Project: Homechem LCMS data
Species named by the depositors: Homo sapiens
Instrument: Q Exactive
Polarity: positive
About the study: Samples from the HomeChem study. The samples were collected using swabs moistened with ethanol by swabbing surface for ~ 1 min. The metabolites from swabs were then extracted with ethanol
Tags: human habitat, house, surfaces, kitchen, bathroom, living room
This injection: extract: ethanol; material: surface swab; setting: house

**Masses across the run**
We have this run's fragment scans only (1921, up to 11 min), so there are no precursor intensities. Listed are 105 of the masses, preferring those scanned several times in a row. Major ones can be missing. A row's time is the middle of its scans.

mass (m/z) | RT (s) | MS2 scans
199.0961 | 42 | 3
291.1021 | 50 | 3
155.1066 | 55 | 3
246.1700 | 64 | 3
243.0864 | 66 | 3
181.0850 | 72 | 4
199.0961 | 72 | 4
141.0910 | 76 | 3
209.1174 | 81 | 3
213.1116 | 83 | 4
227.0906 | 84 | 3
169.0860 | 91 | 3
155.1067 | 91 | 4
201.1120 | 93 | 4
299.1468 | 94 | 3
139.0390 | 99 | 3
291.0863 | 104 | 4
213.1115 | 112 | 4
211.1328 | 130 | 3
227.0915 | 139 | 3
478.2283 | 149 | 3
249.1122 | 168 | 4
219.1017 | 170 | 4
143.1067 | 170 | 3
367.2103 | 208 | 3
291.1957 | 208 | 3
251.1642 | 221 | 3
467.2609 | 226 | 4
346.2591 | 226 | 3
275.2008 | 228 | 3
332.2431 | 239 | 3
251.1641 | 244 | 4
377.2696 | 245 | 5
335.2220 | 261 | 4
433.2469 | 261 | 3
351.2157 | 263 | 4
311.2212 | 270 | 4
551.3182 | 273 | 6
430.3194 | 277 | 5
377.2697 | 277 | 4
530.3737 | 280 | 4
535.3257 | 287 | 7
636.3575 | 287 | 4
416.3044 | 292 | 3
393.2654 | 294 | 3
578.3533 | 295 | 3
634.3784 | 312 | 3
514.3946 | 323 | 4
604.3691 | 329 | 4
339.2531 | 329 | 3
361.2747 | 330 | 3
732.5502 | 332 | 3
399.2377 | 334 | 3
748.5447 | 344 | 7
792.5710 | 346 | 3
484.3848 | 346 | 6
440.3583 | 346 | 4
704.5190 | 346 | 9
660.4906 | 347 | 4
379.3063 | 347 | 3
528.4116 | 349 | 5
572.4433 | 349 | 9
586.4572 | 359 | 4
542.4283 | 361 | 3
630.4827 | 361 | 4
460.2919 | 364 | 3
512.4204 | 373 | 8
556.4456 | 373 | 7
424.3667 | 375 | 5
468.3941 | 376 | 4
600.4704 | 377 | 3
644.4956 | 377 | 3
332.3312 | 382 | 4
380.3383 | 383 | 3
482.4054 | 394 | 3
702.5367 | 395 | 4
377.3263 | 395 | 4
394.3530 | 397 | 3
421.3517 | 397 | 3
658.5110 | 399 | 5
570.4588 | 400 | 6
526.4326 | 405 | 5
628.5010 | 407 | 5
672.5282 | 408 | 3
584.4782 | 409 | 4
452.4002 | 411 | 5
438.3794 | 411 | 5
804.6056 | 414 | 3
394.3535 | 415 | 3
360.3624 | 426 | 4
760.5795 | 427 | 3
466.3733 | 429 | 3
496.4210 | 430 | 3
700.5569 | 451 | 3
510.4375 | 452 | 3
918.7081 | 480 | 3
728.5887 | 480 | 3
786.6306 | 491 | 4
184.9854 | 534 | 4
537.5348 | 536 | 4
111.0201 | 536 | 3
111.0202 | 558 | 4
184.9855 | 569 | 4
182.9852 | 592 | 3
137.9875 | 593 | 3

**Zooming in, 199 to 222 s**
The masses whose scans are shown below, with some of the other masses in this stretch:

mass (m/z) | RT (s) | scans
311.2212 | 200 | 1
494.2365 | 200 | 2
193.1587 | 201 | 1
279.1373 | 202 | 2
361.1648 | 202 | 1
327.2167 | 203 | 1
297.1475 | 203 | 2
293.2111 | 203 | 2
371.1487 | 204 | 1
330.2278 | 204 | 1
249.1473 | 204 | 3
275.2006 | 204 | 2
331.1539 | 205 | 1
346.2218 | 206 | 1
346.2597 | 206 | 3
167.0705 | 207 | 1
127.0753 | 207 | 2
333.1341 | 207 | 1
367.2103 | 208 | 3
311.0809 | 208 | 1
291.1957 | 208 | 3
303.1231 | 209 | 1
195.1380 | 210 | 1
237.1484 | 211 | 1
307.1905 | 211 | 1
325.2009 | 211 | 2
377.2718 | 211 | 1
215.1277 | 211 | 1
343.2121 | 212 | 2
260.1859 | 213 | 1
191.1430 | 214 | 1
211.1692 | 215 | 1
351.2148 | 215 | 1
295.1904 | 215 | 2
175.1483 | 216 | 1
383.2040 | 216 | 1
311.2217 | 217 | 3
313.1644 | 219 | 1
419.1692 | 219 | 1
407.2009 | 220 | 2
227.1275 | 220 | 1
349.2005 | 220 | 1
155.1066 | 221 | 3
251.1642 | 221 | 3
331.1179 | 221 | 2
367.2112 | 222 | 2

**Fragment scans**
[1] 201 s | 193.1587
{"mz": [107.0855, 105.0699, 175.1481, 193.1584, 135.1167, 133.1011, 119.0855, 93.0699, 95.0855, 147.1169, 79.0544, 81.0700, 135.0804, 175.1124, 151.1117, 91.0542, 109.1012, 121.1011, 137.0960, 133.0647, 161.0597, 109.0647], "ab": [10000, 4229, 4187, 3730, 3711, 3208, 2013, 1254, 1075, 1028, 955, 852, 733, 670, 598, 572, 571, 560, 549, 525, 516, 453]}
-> Ion formula C13H21O+; adduct and structure open. Confidence 1.00.
Annotated peaks:
  m/z 79.0544 C6H7+
  m/z 81.0700 C6H9+
  m/z 91.0542 C7H7+
  m/z 93.0699 C7H9+
  m/z 95.0855 C7H11+ loss of C6H10O
  m/z 105.0699 C8H9+ loss of C5H12O
  m/z 107.0855 C8H11+ loss of C5H10O
  m/z 109.0647 C7H9O+ loss of C6H12
  m/z 109.1012 C8H13+ loss of C5H8O
  m/z 119.0855 C9H11+ loss of C4H10O
  m/z 121.1011 C9H13+ loss of C4H8O
  m/z 133.1011 C10H13+ loss of C3H8O
  m/z 135.0804 C9H11O+ loss of C4H10
  m/z 135.1167 C10H15+ loss of C3H6O
  m/z 137.0960 C9H13O+ loss of C4H8
  m/z 147.1169 C11H15+ loss of C2H6O
  m/z 151.1117 C10H15O+ loss of C3H6
  m/z 175.1481 C13H19+ loss of H2O
  m/z 193.1584 C13H21O+ precursor

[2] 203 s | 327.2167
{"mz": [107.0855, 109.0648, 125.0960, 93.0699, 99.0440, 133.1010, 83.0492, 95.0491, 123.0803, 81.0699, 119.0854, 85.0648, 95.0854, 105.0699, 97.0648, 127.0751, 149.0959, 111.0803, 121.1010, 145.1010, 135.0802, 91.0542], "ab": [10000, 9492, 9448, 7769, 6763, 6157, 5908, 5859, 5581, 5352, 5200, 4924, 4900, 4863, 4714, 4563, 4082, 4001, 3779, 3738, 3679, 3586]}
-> Ion formula C18H31O5+; adduct and structure open. Confidence 1.00.
Annotated peaks:
  m/z 81.0699 C6H9+
  m/z 83.0492 C5H7O+
  m/z 85.0648 C5H9O+
  m/z 91.0542 C7H7+
  m/z 93.0699 C7H9+
  m/z 95.0491 C6H7O+
  m/z 95.0854 C7H11+
  m/z 97.0648 C6H9O+
  m/z 99.0440 C5H7O2+
  m/z 105.0699 C8H9+
  m/z 107.0855 C8H11+
  m/z 109.0648 C7H9O+
  m/z 111.0803 C7H11O+
  m/z 119.0854 C9H11+
  m/z 121.1010 C9H13+
  m/z 123.0803 C8H11O+
  m/z 125.0960 C8H13O+
  m/z 127.0751 C7H11O2+
  m/z 133.1010 C10H13+
  m/z 135.0802 C9H11O+
  m/z 145.1010 C11H13+
  m/z 149.0959 C10H13O+

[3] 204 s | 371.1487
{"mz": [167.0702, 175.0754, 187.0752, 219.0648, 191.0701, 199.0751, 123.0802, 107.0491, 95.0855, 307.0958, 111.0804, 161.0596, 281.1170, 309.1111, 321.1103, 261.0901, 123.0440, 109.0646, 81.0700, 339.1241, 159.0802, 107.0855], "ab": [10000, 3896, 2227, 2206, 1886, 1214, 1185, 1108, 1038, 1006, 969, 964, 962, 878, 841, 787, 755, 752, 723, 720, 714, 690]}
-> Best ion formula, uncertain: C21H23O6+. Confidence 0.88.
Annotated peaks:
  m/z 81.0700 C6H9+
  m/z 95.0855 C7H11+
  m/z 107.0491 C7H7O+
  m/z 107.0855 C8H11+
  m/z 109.0646 C7H9O+
  m/z 111.0804 C7H11O+
  m/z 123.0440 C7H7O2+
  m/z 123.0802 C8H11O+
  m/z 159.0802 C11H11O+
  m/z 161.0596 C10H9O2+
  m/z 167.0702 C9H11O3+
  m/z 175.0754 C11H11O2+
  m/z 187.0752 C12H11O2+
  m/z 191.0701 C11H11O3+
  m/z 199.0751 C13H11O2+
  m/z 219.0648 C12H11O4+
  m/z 261.0901 C18H13O2+
  m/z 281.1170 C18H17O3+ loss of C3H6O3
  m/z 307.0958 C19H15O4+
  m/z 309.1111 C19H17O4+ loss of C2H6O2

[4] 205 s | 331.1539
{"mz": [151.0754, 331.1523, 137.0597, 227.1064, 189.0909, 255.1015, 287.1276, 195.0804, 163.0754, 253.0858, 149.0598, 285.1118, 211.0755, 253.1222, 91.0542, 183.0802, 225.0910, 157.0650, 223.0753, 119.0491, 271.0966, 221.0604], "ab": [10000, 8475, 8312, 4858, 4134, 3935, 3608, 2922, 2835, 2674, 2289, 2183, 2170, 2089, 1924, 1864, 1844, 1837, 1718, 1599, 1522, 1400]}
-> Ion formula C19H23O5+; adduct and structure open. Confidence 1.00.
Annotated peaks:
  m/z 91.0542 C7H7+
  m/z 119.0491 C8H7O+
  m/z 137.0597 C8H9O2+
  m/z 149.0598 C9H9O2+
  m/z 151.0754 C9H11O2+
  m/z 157.0650 C11H9O+
  m/z 163.0754 C10H11O2+
  m/z 183.0802 C13H11O+
  m/z 189.0909 C12H13O2+
  m/z 195.0804 C14H11O+
  m/z 211.0755 C14H11O2+
  m/z 225.0910 C15H13O2+
  m/z 227.1064 C15H15O2+
  m/z 253.0858 C16H13O3+
  m/z 253.1222 C17H17O2+ loss of C2H6O3
  m/z 255.1015 C16H15O3+ loss of C3H8O2
  m/z 271.0966 C16H15O4+ loss of C3H8O
  m/z 285.1118 C17H17O4+ loss of C2H6O
  m/z 287.1276 C17H19O4+ loss of C2H4O
  m/z 331.1523 C19H23O5+ precursor

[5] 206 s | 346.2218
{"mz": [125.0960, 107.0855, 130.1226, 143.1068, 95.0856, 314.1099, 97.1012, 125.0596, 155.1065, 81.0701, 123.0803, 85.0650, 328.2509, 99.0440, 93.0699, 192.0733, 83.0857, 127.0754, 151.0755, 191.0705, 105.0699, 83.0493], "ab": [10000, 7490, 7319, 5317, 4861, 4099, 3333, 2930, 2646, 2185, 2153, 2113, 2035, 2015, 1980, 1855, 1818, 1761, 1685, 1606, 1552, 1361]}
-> Ion formula C17H32NO6+; adduct and structure open. Confidence 0.93.
Annotated peaks:
  m/z 81.0701 C6H9+
  m/z 83.0493 C5H7O+
  m/z 83.0857 C6H11+
  m/z 85.0650 C5H9O+
  m/z 93.0699 C7H9+
  m/z 95.0856 C7H11+
  m/z 97.1012 C7H13+
  m/z 99.0440 C5H7O2+
  m/z 105.0699 C8H9+
  m/z 107.0855 C8H11+
  m/z 123.0803 C8H11O+
  m/z 125.0596 C7H9O2+
  m/z 125.0960 C8H13O+
  m/z 127.0754 C7H11O2+
  m/z 143.1068 C8H15O2+
  m/z 151.0755 C9H11O2+
  m/z 155.1065 C9H15O2+

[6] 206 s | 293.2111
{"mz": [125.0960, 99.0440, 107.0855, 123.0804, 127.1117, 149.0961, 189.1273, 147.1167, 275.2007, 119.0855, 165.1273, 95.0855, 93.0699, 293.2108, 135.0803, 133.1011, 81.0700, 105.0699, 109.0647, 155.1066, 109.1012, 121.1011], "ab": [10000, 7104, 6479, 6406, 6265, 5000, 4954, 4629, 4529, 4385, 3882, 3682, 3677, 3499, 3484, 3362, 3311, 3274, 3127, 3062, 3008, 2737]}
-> Ion formula C18H29O3+; adduct and structure open. Confidence 1.00. Likely class: Fatty Acyls.
Annotated peaks:
  m/z 81.0700 C6H9+
  m/z 93.0699 C7H9+
  m/z 95.0855 C7H11+
  m/z 99.0440 C5H7O2+
  m/z 105.0699 C8H9+
  m/z 107.0855 C8H11+
  m/z 109.0647 C7H9O+
  m/z 109.1012 C8H13+
  m/z 119.0855 C9H11+
  m/z 121.1011 C9H13+
  m/z 123.0804 C8H11O+
  m/z 125.0960 C8H13O+
  m/z 127.1117 C8H15O+
  m/z 133.1011 C10H13+
  m/z 135.0803 C9H11O+
  m/z 147.1167 C11H15+
  m/z 149.0961 C10H13O+
  m/z 155.1066 C9H15O2+
  m/z 165.1273 C11H17O+
  m/z 189.1273 C13H17O+
  m/z 275.2007 C18H27O2+ loss of H2O
  m/z 293.2108 C18H29O3+ precursor

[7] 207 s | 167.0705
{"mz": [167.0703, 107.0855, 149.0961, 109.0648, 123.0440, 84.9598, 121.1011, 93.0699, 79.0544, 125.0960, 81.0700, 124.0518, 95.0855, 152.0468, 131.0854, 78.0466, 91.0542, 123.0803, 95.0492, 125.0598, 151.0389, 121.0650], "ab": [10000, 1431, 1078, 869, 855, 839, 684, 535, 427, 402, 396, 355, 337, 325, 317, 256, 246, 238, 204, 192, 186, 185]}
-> Ion formula C9H11O3+; adduct and structure open. May be an in-source fragment. Confidence 1.00.
Annotated peaks:
  m/z 78.0466 C6H6+•
  m/z 79.0544 C6H7+ loss of C3H4O3
  m/z 81.0700 C6H9+ loss of C3H2O3
  m/z 91.0542 C7H7+ loss of C2H4O3
  m/z 93.0699 C7H9+ loss of C2H2O3
  m/z 95.0492 C6H7O+ loss of C3H4O2
  m/z 95.0855 C7H11+ loss of C2O3
  m/z 109.0648 C7H9O+ loss of C2H2O2
  m/z 121.0650 C8H9O+ loss of CH2O2
  m/z 123.0440 C7H7O2+ loss of C2H4O
  m/z 123.0803 C8H11O+ loss of CO2
  m/z 124.0518 C7H8O2+•
  m/z 125.0598 C7H9O2+ loss of C2H2O
  m/z 151.0389 C8H7O3+ loss of CH4
  m/z 152.0468 C8H8O3+•
  m/z 167.0703 C9H11O3+ precursor

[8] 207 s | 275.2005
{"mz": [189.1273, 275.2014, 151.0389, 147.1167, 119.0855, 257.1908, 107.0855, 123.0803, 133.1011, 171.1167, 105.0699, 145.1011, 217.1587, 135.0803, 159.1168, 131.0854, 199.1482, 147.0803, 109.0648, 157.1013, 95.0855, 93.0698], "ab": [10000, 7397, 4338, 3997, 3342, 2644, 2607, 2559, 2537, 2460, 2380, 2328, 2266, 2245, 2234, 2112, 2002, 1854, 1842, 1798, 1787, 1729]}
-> Ion formula C18H27O2+; adduct and structure open. Confidence 1.00.
Annotated peaks:
  m/z 93.0698 C7H9+
  m/z 95.0855 C7H11+
  m/z 105.0699 C8H9+
  m/z 107.0855 C8H11+
  m/z 109.0648 C7H9O+
  m/z 119.0855 C9H11+
  m/z 123.0803 C8H11O+
  m/z 131.0854 C10H11+
  m/z 133.1011 C10H13+
  m/z 135.0803 C9H11O+
  m/z 145.1011 C11H13+
  m/z 147.0803 C10H11O+
  m/z 147.1167 C11H15+
  m/z 157.1013 C12H13+
  m/z 159.1168 C12H15+
  m/z 171.1167 C13H15+
  m/z 189.1273 C13H17O+ loss of C5H10O
  m/z 199.1482 C15H19+ loss of C3H8O2
  m/z 217.1587 C15H21O+ loss of C3H6O
  m/z 257.1908 C18H25O+ loss of H2O
  m/z 275.2014 C18H27O2+ precursor

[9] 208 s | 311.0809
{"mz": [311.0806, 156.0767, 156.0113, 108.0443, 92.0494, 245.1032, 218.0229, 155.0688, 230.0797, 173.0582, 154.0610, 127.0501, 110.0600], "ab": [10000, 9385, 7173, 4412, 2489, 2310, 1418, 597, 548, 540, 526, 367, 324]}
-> Neutral formula C12H14N4O4S ([M+H]+); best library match Sulfadimethoxine, SMILES COc1cc(NS(=O)(=O)c2ccc(N)cc2)nc(OC)n1. The isomer Sulfadoxine (COc1ncnc(NS(=O)(=O)c2ccc(N)cc2)c1OC) fits about as well. Class: Benzene and substituted derivatives.
Annotated peaks:
  m/z 92.0494 C6H6N+
  m/z 108.0443 C6H6NO+
  m/z 110.0600 C6H8NO+
  m/z 127.0501 C5H7N2O2+
  m/z 154.0610 C6H8N3O2+
  m/z 156.0113 C6H6NO2S+
  m/z 156.0767 C6H10N3O2+
  m/z 218.0229 C6H8N3O4S+ loss of C6H7N
  m/z 245.1032 C12H13N4O2+ loss of H2O2S
  m/z 311.0806 C12H15N4O4S+ precursor

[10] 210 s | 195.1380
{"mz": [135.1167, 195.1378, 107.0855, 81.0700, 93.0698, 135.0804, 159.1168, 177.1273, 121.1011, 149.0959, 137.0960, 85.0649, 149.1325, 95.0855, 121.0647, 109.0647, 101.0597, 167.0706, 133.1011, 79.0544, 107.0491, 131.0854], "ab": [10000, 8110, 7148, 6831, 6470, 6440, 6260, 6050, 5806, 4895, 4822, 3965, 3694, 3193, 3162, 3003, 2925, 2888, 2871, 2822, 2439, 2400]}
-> Ion formula C12H19O2+; adduct and structure open. Confidence 1.00.
Annotated peaks:
  m/z 79.0544 C6H7+
  m/z 81.0700 C6H9+
  m/z 85.0649 C5H9O+
  m/z 93.0698 C7H9+
  m/z 95.0855 C7H11+
  m/z 101.0597 C5H9O2+ loss of C7H10
  m/z 107.0491 C7H7O+ loss of C5H12O
  m/z 107.0855 C8H11+ loss of C4H8O2
  m/z 109.0647 C7H9O+ loss of C5H10O
  m/z 121.0647 C8H9O+ loss of C4H10O
  m/z 121.1011 C9H13+ loss of C3H6O2
  m/z 131.0854 C10H11+
  m/z 133.1011 C10H13+ loss of C2H6O2
  m/z 135.0804 C9H11O+ loss of C3H8O
  m/z 135.1167 C10H15+ loss of C2H4O2
  m/z 137.0960 C9H13O+ loss of C3H6O
  m/z 149.0959 C10H13O+ loss of C2H6O
  m/z 149.1325 C11H17+ loss of CH2O2
  m/z 159.1168 C12H15+ loss of 2 H2O
  m/z 177.1273 C12H17O+ loss of H2O
  m/z 195.1378 C12H19O2+ precursor

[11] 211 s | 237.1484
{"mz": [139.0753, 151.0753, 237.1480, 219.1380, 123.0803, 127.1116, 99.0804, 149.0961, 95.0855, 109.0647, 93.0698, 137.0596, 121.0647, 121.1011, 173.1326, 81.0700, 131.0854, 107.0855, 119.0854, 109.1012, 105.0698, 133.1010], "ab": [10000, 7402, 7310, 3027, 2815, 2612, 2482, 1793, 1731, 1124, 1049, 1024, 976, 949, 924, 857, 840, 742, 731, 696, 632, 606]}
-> Ion formula C14H21O3+; adduct and structure open. Confidence 1.00.
Annotated peaks:
  m/z 81.0700 C6H9+
  m/z 93.0698 C7H9+
  m/z 95.0855 C7H11+
  m/z 99.0804 C6H11O+
  m/z 105.0698 C8H9+
  m/z 107.0855 C8H11+
  m/z 109.0647 C7H9O+
  m/z 109.1012 C8H13+
  m/z 119.0854 C9H11+
  m/z 121.0647 C8H9O+
  m/z 121.1011 C9H13+
  m/z 123.0803 C8H11O+
  m/z 127.1116 C8H15O+
  m/z 131.0854 C10H11+
  m/z 133.1010 C10H13+
  m/z 137.0596 C8H9O2+
  m/z 139.0753 C8H11O2+ loss of C6H10O
  m/z 149.0961 C10H13O+ loss of C4H8O2
  m/z 151.0753 C9H11O2+ loss of C5H10O
  m/z 173.1326 C13H17+ loss of CH2O2 + H2O
  m/z 219.1380 C14H19O2+ loss of H2O
  m/z 237.1480 C14H21O3+ precursor

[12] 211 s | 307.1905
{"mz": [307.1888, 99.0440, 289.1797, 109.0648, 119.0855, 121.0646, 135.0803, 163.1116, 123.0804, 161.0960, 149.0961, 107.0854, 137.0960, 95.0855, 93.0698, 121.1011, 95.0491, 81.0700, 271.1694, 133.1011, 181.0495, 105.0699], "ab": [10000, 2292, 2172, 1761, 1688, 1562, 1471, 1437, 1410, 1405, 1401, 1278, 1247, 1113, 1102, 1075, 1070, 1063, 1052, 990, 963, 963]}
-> Ion formula C18H27O4+; adduct and structure open. Confidence 0.97.
Annotated peaks:
  m/z 81.0700 C6H9+
  m/z 93.0698 C7H9+
  m/z 95.0491 C6H7O+
  m/z 95.0855 C7H11+
  m/z 99.0440 C5H7O2+
  m/z 105.0699 C8H9+
  m/z 107.0854 C8H11+
  m/z 109.0648 C7H9O+
  m/z 119.0855 C9H11+
  m/z 121.0646 C8H9O+
  m/z 121.1011 C9H13+
  m/z 123.0804 C8H11O+
  m/z 133.1011 C10H13+
  m/z 135.0803 C9H11O+
  m/z 137.0960 C9H13O+
  m/z 149.0961 C10H13O+
  m/z 161.0960 C11H13O+
  m/z 163.1116 C11H15O+
  m/z 181.0495 C9H9O4+
  m/z 271.1694 C18H23O2+ loss of 2 H2O
  m/z 289.1797 C18H25O3+ loss of H2O
  m/z 307.1888 C18H27O4+ precursor

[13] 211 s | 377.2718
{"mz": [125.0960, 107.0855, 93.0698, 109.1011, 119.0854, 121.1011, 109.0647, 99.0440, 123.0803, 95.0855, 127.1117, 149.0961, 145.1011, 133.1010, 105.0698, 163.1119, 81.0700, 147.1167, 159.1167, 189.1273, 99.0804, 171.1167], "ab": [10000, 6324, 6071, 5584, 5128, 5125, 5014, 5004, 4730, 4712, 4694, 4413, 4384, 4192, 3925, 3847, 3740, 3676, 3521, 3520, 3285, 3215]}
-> Formula C20H40O4S ([M+H]+), rings plus double bonds: 1. No structure assigned.
Annotated peaks:
  m/z 81.0700 C6H9+
  m/z 93.0698 C7H9+
  m/z 95.0855 C7H11+
  m/z 99.0440 C5H7O2+
  m/z 99.0804 C6H11O+
  m/z 105.0698 C8H9+
  m/z 107.0855 C8H11+
  m/z 109.0647 C7H9O+
  m/z 109.1011 C8H13+
  m/z 119.0854 C9H11+
  m/z 121.1011 C9H13+
  m/z 123.0803 C8H11O+
  m/z 125.0960 C8H13O+
  m/z 127.1117 C8H15O+
  m/z 133.1010 C10H13+
  m/z 145.1011 C11H13+
  m/z 147.1167 C11H15+
  m/z 149.0961 C10H13O+
  m/z 159.1167 C12H15+
  m/z 163.1119 C11H15O+
  m/z 171.1167 C13H15+
  m/z 189.1273 C13H17O+

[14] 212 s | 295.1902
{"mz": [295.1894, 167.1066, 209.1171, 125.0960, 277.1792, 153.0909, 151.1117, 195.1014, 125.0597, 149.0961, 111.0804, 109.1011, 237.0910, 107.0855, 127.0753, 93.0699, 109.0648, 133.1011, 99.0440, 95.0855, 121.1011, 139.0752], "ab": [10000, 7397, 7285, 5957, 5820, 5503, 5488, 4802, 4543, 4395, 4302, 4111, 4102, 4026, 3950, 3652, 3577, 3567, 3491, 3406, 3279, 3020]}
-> Ion formula C17H27O4+; adduct and structure open. Confidence 0.99.
Annotated peaks:
  m/z 93.0699 C7H9+
  m/z 95.0855 C7H11+
  m/z 99.0440 C5H7O2+
  m/z 107.0855 C8H11+
  m/z 109.0648 C7H9O+
  m/z 109.1011 C8H13+
  m/z 111.0804 C7H11O+
  m/z 121.1011 C9H13+
  m/z 125.0597 C7H9O2+
  m/z 125.0960 C8H13O+
  m/z 127.0753 C7H11O2+
  m/z 133.1011 C10H13+
  m/z 139.0752 C8H11O2+
  m/z 149.0961 C10H13O+
  m/z 151.1117 C10H15O+
  m/z 153.0909 C9H13O2+
  m/z 167.1066 C10H15O2+
  m/z 195.1014 C11H15O3+
  m/z 209.1171 C12H17O3+ loss of C5H10O
  m/z 277.1792 C17H25O3+ loss of H2O
  m/z 295.1894 C17H27O4+ precursor

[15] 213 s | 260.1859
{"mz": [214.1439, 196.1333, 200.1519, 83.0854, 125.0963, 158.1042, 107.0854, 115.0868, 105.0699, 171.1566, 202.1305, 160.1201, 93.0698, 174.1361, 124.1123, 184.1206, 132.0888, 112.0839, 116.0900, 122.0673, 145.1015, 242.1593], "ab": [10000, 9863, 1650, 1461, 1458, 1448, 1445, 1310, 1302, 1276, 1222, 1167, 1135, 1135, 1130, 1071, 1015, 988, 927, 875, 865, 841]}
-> Ion formula C13H26NO4+; adduct and structure open. Confidence 0.93.
Annotated peaks:
  m/z 83.0854 C6H11+
  m/z 93.0698 C7H9+
  m/z 105.0699 C8H9+
  m/z 107.0854 C8H11+
  m/z 124.1123 C8H14N+
  m/z 125.0963 C8H13O+
  m/z 145.1015 C11H13+
  m/z 196.1333 C11H18NO2+
  m/z 214.1439 C11H20NO3+ loss of C2H6O

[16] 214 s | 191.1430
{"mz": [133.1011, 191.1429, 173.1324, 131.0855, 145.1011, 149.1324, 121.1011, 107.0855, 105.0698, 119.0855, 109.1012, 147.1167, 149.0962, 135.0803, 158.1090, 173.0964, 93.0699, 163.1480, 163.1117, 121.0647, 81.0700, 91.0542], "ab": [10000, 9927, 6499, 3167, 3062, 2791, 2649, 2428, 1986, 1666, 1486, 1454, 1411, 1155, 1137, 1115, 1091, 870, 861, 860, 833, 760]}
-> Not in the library, but it fragments like b-Caryophyllene oxide (C=C1CCC2OC2(C)CCC2C1CC2(C)C) offset by -30.0470 = -C2H6. Formula C13H18O, [M+H]+. The scaffold is a hypothesis.
Annotated peaks:
  m/z 81.0700 C6H9+
  m/z 91.0542 C7H7+
  m/z 93.0699 C7H9+ loss of C6H10O
  m/z 105.0698 C8H9+ loss of C5H10O
  m/z 107.0855 C8H11+ loss of C5H8O
  m/z 109.1012 C8H13+ loss of C5H6O
  m/z 119.0855 C9H11+ loss of C4H8O
  m/z 121.0647 C8H9O+ loss of C5H10
  m/z 121.1011 C9H13+ loss of C4H6O
  m/z 131.0855 C10H11+ loss of C3H8O
  m/z 133.1011 C10H13+ loss of C3H6O
  m/z 135.0803 C9H11O+ loss of C4H8
  m/z 145.1011 C11H13+ loss of C2H6O
  m/z 147.1167 C11H15+ loss of C2H4O
  m/z 149.0962 C10H13O+ loss of C3H6
  m/z 149.1324 C11H17+ loss of C2H2O
  m/z 163.1480 C12H19+ loss of CO
  m/z 173.1324 C13H17+ loss of H2O
  m/z 191.1429 C13H19O+ precursor

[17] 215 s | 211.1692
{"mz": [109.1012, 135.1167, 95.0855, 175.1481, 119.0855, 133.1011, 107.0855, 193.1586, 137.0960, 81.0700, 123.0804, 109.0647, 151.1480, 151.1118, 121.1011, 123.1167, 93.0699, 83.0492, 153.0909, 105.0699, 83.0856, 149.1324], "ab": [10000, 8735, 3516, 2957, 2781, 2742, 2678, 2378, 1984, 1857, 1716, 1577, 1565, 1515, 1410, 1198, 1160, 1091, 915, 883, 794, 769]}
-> Ion formula C13H23O2+; adduct and structure open. Confidence 1.00.
Annotated peaks:
  m/z 81.0700 C6H9+
  m/z 83.0492 C5H7O+
  m/z 83.0856 C6H11+
  m/z 93.0699 C7H9+
  m/z 95.0855 C7H11+
  m/z 105.0699 C8H9+
  m/z 107.0855 C8H11+
  m/z 109.0647 C7H9O+
  m/z 109.1012 C8H13+
  m/z 121.1011 C9H13+ loss of C4H10O2
  m/z 123.0804 C8H11O+ loss of C5H12O
  m/z 123.1167 C9H15+ loss of C4H8O2
  m/z 133.1011 C10H13+
  m/z 135.1167 C10H15+ loss of C3H8O2
  m/z 137.0960 C9H13O+ loss of C4H10O
  m/z 149.1324 C11H17+ loss of C2H6O2
  m/z 151.1118 C10H15O+ loss of C3H8O
  m/z 151.1480 C11H19+ loss of C2H4O2
  m/z 153.0909 C9H13O2+ loss of C4H10
  m/z 175.1481 C13H19+ loss of 2 H2O
  m/z 193.1586 C13H21O+ loss of H2O

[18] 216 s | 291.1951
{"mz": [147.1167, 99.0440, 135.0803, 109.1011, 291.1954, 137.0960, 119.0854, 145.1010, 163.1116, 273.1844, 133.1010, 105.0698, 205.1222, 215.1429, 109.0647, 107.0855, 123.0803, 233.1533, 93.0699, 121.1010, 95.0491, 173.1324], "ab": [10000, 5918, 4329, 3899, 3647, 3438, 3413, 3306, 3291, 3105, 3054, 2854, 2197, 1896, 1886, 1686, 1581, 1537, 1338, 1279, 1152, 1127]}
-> Ion formula C18H27O3+; adduct and structure open. Confidence 1.00.
Annotated peaks:
  m/z 93.0699 C7H9+
  m/z 95.0491 C6H7O+
  m/z 99.0440 C5H7O2+
  m/z 105.0698 C8H9+
  m/z 107.0855 C8H11+
  m/z 109.0647 C7H9O+
  m/z 109.1011 C8H13+
  m/z 119.0854 C9H11+
  m/z 121.1010 C9H13+
  m/z 123.0803 C8H11O+
  m/z 133.1010 C10H13+
  m/z 135.0803 C9H11O+
  m/z 137.0960 C9H13O+
  m/z 145.1010 C11H13+
  m/z 147.1167 C11H15+
  m/z 163.1116 C11H15O+
  m/z 173.1324 C13H17+
  m/z 205.1222 C13H17O2+ loss of C5H10O
  m/z 215.1429 C15H19O+ loss of C3H8O2
  m/z 233.1533 C15H21O2+ loss of C3H6O
  m/z 273.1844 C18H25O2+ loss of H2O
  m/z 291.1954 C18H27O3+ precursor

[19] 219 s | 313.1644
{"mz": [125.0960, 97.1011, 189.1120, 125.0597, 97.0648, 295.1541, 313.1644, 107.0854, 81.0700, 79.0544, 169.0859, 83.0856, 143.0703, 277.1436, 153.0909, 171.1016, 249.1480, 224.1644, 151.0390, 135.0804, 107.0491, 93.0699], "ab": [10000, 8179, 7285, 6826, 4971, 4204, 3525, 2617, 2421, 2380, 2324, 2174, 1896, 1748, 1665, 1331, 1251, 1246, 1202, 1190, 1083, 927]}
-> Ion formula C16H25O6+; adduct and structure open. Confidence 0.98.
Annotated peaks:
  m/z 79.0544 C6H7+
  m/z 81.0700 C6H9+
  m/z 83.0856 C6H11+
  m/z 93.0699 C7H9+
  m/z 97.0648 C6H9O+
  m/z 97.1011 C7H13+
  m/z 107.0491 C7H7O+
  m/z 107.0854 C8H11+
  m/z 125.0597 C7H9O2+
  m/z 125.0960 C8H13O+
  m/z 135.0804 C9H11O+
  m/z 143.0703 C7H11O3+
  m/z 151.0390 C8H7O3+
  m/z 153.0909 C9H13O2+
  m/z 169.0859 C9H13O3+
  m/z 171.1016 C9H15O3+
  m/z 189.1120 C9H17O4+
  m/z 249.1480 C15H21O3+ loss of CH2O2 + H2O
  m/z 277.1436 C16H21O4+ loss of 2 H2O
  m/z 295.1541 C16H23O5+ loss of H2O
  m/z 313.1644 C16H25O6+ precursor

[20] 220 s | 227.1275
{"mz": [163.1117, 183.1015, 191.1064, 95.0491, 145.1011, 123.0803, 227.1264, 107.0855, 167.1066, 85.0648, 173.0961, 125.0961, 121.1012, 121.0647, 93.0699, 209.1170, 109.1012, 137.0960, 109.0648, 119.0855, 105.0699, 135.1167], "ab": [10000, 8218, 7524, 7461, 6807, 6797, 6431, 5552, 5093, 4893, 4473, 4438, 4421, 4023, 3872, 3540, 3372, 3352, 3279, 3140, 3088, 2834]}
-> Ion formula C12H19O4+; adduct and structure open. May be an in-source fragment. Confidence 1.00.
Annotated peaks:
  m/z 85.0648 C5H9O+
  m/z 93.0699 C7H9+
  m/z 95.0491 C6H7O+
  m/z 105.0699 C8H9+
  m/z 107.0855 C8H11+
  m/z 109.0648 C7H9O+
  m/z 109.1012 C8H13+
  m/z 119.0855 C9H11+
  m/z 121.0647 C8H9O+
  m/z 121.1012 C9H13+
  m/z 123.0803 C8H11O+
  m/z 125.0961 C8H13O+
  m/z 135.1167 C10H15+ loss of C2H4O4
  m/z 137.0960 C9H13O+ loss of C3H6O3
  m/z 145.1011 C11H13+
  m/z 163.1117 C11H15O+ loss of CH2O2 + H2O
  m/z 167.1066 C10H15O2+ loss of C2H4O2
  m/z 173.0961 C12H13O+ loss of 3 H2O
  m/z 183.1015 C10H15O3+ loss of C2H4O
  m/z 191.1064 C12H15O2+ loss of 2 H2O
  m/z 209.1170 C12H17O3+ loss of H2O
  m/z 227.1264 C12H19O4+ precursor

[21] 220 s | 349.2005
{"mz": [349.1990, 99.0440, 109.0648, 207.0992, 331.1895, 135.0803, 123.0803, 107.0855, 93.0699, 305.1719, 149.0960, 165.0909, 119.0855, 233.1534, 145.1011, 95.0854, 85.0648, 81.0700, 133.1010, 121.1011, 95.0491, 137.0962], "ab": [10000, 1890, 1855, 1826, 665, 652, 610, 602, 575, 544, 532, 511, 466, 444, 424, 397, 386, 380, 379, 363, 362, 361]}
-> Ion formula C20H29O5+; adduct and structure open. Confidence 0.99.
Annotated peaks:
  m/z 81.0700 C6H9+
  m/z 85.0648 C5H9O+
  m/z 93.0699 C7H9+
  m/z 95.0491 C6H7O+
  m/z 95.0854 C7H11+
  m/z 99.0440 C5H7O2+
  m/z 107.0855 C8H11+
  m/z 109.0648 C7H9O+
  m/z 119.0855 C9H11+
  m/z 121.1011 C9H13+
  m/z 123.0803 C8H11O+
  m/z 133.1010 C10H13+
  m/z 135.0803 C9H11O+
  m/z 137.0962 C9H13O+
  m/z 145.1011 C11H13+
  m/z 149.0960 C10H13O+
  m/z 165.0909 C10H13O2+
  m/z 233.1534 C15H21O2+
  m/z 331.1895 C20H27O4+ loss of H2O
  m/z 349.1990 C20H29O5+ precursor

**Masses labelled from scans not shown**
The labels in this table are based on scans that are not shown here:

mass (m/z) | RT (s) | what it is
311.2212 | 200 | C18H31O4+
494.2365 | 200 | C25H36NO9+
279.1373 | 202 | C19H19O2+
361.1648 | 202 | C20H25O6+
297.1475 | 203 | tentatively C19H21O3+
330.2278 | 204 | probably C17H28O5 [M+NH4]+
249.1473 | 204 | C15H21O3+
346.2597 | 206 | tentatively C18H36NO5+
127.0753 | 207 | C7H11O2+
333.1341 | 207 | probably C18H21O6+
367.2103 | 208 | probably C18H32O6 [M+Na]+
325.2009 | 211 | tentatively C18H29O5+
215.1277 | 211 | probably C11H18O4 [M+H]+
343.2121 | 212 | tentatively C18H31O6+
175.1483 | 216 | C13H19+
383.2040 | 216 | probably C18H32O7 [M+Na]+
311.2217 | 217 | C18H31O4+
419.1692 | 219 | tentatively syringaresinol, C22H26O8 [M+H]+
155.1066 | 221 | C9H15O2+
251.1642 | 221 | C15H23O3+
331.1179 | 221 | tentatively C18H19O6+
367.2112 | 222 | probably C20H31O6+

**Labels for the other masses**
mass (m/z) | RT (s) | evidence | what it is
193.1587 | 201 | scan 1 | C13H21O+
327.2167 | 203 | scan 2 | C18H31O5+
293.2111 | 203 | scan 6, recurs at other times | C18H29O3+ (perhaps background, or a peak's tail)
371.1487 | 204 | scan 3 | tentatively C21H23O6+
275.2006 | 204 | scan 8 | C18H27O2+
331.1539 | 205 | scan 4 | C19H23O5+
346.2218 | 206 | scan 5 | C17H32NO6+
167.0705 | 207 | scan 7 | C9H11O3+
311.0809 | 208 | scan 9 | putatively Sulfadimethoxine or an isomer, C12H14N4O4S [M+H]+, often an added standard
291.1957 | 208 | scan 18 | C18H27O3+
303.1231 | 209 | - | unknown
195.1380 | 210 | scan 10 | C12H19O2+
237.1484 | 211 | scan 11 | C14H21O3+
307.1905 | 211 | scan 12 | C18H27O4+
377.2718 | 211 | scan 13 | probably C20H40O4S [M+H]+
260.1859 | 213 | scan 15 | C13H26NO4+
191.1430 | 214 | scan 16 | probably C13H18O [M+H]+
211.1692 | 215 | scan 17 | C13H23O2+
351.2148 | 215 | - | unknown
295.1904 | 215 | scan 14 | C17H27O4+
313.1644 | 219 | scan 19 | C16H25O6+
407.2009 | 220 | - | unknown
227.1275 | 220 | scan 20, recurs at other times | C12H19O4+ (perhaps background, or a peak's tail)
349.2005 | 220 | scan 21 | C20H29O5+